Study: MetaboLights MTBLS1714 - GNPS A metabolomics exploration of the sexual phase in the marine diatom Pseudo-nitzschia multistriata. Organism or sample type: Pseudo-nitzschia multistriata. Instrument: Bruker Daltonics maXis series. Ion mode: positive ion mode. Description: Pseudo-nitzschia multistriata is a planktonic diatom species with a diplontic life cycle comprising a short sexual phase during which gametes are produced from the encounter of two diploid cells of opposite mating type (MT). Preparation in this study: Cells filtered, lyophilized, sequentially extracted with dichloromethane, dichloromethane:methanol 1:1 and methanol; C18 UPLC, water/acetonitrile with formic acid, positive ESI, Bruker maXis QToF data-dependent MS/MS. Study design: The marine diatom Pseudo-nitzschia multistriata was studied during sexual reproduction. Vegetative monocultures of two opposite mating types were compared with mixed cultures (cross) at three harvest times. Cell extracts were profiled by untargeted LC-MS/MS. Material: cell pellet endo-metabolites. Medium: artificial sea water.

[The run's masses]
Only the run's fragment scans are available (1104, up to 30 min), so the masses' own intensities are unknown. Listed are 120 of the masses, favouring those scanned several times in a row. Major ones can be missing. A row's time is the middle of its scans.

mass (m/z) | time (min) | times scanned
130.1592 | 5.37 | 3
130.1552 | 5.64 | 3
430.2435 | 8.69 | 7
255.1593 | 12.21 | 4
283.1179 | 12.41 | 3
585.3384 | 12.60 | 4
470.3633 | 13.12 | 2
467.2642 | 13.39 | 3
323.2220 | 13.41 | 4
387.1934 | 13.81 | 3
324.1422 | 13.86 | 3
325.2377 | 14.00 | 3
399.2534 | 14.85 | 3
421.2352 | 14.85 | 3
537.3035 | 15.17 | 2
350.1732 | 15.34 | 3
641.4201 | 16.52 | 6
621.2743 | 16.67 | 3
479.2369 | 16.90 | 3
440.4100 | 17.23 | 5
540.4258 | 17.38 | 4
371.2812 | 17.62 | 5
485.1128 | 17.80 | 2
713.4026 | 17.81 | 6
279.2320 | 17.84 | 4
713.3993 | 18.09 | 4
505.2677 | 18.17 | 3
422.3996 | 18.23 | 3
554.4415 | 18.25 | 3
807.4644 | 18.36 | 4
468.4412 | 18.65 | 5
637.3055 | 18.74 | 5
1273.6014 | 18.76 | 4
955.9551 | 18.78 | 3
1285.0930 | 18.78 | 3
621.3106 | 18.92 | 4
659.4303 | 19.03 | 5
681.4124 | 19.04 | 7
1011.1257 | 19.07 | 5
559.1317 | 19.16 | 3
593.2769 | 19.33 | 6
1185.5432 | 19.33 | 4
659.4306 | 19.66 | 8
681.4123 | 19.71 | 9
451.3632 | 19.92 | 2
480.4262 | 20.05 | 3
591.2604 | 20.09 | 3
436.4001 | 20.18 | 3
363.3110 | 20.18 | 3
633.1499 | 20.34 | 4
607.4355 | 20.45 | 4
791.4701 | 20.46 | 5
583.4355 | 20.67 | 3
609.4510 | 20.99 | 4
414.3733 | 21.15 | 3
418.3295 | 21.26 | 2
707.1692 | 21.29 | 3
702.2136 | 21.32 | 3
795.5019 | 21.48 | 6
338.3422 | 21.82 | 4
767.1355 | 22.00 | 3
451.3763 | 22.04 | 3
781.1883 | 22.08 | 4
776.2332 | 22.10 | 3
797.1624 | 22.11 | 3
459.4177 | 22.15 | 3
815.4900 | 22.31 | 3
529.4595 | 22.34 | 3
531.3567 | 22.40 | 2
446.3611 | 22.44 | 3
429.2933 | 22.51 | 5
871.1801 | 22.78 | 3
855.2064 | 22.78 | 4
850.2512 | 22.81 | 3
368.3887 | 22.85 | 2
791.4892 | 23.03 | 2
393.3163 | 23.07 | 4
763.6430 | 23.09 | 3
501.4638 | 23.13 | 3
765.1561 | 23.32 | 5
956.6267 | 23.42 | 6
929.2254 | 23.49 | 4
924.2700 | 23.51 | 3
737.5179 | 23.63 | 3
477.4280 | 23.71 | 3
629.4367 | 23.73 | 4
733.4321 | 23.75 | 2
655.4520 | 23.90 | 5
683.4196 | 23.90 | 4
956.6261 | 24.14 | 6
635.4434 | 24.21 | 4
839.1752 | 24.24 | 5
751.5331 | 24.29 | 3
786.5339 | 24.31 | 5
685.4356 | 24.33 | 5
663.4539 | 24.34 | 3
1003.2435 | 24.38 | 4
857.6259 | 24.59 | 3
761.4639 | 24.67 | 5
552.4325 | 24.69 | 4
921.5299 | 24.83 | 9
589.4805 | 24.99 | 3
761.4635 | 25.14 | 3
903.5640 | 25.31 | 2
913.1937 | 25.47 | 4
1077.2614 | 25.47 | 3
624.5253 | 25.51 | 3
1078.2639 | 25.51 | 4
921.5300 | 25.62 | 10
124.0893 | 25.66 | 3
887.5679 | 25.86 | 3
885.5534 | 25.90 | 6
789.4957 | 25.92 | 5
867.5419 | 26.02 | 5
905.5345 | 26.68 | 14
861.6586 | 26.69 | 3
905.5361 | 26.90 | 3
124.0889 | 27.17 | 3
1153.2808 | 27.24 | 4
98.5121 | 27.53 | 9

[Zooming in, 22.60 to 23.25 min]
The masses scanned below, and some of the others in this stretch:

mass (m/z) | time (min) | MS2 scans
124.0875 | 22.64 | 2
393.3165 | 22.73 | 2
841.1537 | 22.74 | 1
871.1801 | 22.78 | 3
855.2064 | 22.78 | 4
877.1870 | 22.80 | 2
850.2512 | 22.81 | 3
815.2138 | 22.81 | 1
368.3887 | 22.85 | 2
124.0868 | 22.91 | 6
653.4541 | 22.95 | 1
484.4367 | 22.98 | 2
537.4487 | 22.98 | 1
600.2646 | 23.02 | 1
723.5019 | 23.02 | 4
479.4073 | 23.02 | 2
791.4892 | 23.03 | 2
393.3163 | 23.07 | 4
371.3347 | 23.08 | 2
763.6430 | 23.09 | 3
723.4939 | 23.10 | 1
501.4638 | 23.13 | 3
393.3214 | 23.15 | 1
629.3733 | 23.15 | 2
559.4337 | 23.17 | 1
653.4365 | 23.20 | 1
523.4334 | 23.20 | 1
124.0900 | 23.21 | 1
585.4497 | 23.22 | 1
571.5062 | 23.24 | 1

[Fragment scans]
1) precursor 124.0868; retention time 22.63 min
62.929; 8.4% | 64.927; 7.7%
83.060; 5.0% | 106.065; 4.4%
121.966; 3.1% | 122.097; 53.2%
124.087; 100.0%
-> Tentative composition C6H10N3+. The call may need more than this one scan.

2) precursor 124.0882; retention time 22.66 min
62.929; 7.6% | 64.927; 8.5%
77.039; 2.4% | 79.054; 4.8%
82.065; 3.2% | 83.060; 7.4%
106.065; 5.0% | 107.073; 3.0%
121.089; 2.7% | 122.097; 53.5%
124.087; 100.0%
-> Fragments with one fitting formula: 83.060 C4H7N2+, 82.065 C5H8N+, 79.054 C6H7+.

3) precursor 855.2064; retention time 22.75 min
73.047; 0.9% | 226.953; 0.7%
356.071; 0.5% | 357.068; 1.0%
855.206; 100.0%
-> Reads as siloxane background ion. A better scan would help confirm this.

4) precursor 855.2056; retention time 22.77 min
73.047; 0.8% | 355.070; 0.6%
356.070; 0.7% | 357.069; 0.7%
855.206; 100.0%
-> Reads as siloxane background ion.

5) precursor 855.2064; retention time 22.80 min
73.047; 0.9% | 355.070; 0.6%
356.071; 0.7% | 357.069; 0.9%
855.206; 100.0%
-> Reads as siloxane background ion.

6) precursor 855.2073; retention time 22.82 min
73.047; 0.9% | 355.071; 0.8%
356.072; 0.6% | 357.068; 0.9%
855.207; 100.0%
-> Reads as siloxane background ion.

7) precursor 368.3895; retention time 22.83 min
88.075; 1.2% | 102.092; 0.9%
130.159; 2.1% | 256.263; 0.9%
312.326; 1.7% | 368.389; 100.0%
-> Ion C24H50NO+, likely [M+H]+ of C24H49NO; structure open.
Assigned peaks:
88.075 C4H10NO+
102.092 C5H12NO+
130.159 C8H20N+
256.263 C16H34NO+
312.326 C20H42NO+
368.389 C24H50NO+ (precursor)
Structure candidates for C24H49NO [M+H]+, most likely first:
N,N-dibutylhexadecanamide, CCCCCCCCCCCCCCCC(=O)N(CCCC)CCCC (11%)
N-octylhexadecanamide, CCCCCCCCCCCCCCCC(=O)NCCCCCCCC (10%)
other (79%)

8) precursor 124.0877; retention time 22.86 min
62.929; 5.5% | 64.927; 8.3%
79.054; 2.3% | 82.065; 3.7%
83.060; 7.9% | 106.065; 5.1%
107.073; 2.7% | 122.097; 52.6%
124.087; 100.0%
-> Tentative composition C6H10N3+.

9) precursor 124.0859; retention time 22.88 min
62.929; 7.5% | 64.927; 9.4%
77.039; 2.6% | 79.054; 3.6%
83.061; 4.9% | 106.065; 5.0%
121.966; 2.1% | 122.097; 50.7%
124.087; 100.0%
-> Fragments with one fitting formula: 83.061 C4H7N2+, 79.054 C6H7+, 77.039 C6H5+.

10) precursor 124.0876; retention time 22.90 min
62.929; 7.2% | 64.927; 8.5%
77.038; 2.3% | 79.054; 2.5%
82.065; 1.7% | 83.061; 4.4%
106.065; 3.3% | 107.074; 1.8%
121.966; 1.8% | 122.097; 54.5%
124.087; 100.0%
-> Tentative composition C6H10N3+.

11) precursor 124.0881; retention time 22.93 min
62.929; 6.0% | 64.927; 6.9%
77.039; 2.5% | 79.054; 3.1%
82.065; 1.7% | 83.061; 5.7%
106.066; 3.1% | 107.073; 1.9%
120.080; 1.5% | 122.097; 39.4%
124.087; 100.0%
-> Fragments with one fitting formula: 83.061 C4H7N2+, 79.054 C6H7+, 77.039 C6H5+.

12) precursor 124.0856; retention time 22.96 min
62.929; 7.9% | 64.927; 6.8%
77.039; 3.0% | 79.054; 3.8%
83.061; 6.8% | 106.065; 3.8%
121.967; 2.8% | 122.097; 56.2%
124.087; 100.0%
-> Fragments with one fitting formula: 83.061 C4H7N2+, 79.054 C6H7+, 77.039 C6H5+.

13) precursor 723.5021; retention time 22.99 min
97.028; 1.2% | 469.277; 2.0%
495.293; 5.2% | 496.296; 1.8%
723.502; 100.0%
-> Tentative composition C39H72NaO10+.
Assigned peaks:
97.028 C5H5O2+
469.277 C23H42NaO8+
495.293 C25H44NaO8+
723.502 C39H72NaO10+ (precursor)

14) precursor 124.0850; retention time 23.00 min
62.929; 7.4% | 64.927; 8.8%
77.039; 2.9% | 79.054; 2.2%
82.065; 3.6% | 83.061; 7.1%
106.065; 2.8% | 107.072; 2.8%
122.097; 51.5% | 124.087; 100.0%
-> Fragments with one fitting formula: 82.065 C5H8N+.

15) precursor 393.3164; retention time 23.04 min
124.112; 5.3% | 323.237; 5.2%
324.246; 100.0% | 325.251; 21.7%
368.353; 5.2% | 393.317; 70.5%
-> Candidate ion formulas, none certain: C28H41O+ 0.54.

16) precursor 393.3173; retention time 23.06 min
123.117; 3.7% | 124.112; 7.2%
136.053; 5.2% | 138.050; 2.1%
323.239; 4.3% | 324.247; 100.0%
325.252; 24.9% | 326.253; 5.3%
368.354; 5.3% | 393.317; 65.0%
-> Candidate ion formulas, none certain: C28H41O+ 0.53.

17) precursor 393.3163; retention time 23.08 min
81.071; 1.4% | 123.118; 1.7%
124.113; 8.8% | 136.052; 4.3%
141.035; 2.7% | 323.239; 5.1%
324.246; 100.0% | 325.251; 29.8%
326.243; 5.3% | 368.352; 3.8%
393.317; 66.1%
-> Candidate ion formulas, none certain: C28H41O+ 0.73.

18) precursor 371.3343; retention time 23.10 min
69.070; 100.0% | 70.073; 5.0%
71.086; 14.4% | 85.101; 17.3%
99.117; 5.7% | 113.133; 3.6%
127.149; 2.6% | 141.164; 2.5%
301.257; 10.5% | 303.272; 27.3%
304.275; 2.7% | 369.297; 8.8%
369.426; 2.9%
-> Tentative composition C23H47OS+.
Assigned peaks:
69.070 C5H9+
71.086 C5H11+
85.101 C6H13+
99.117 C7H15+
301.257 C18H37OS+
303.272 C18H39OS+

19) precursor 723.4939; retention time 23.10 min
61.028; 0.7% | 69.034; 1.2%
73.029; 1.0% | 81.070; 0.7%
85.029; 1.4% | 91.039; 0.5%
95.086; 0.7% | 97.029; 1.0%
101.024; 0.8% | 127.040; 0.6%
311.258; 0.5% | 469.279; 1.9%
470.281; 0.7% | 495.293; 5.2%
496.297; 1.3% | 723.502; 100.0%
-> Fragments with one fitting formula: 127.040 C6H7O3+, 101.024 C4H5O3+, 97.029 C5H5O2+, 95.086 C7H11+, 91.039 C3H7O3+, 85.029 C4H5O2+, 81.070 C6H9+, 73.029 C3H5O2+, 69.034 C4H5O+, 61.028 C2H5O2+.

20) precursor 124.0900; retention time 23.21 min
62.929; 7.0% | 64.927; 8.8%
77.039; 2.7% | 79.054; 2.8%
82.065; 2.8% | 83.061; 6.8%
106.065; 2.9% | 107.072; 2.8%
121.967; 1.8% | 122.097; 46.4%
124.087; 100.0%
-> Fragments with one fitting formula: 79.054 C6H7+.

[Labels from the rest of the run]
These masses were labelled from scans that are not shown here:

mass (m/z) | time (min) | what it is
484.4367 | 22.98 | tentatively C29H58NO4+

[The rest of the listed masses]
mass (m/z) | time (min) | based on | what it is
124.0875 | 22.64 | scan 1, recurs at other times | tentatively C6H10N3+ (perhaps background, or a peak's tail)
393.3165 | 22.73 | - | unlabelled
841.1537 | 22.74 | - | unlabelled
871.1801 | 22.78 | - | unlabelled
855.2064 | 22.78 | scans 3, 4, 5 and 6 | probably a siloxane background ion
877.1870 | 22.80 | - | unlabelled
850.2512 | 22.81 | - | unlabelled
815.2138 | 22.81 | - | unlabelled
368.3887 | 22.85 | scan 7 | probably C24H49NO [M+H]+
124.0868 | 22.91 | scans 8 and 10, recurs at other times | tentatively C6H10N3+ (perhaps background, or a peak's tail)
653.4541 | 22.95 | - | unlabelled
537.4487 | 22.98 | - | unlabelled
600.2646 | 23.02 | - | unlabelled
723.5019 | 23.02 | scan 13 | tentatively C39H72NaO10+
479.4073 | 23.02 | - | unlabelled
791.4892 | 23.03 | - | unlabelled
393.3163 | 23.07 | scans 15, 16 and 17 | unlabelled
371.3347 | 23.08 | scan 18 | tentatively C23H47OS+
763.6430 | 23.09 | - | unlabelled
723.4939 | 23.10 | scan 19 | unlabelled
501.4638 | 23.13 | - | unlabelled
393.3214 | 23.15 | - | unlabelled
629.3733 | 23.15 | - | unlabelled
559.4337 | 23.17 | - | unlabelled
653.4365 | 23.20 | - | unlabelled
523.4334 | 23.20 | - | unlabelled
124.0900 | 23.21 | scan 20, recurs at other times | unlabelled (perhaps background, or a peak's tail)
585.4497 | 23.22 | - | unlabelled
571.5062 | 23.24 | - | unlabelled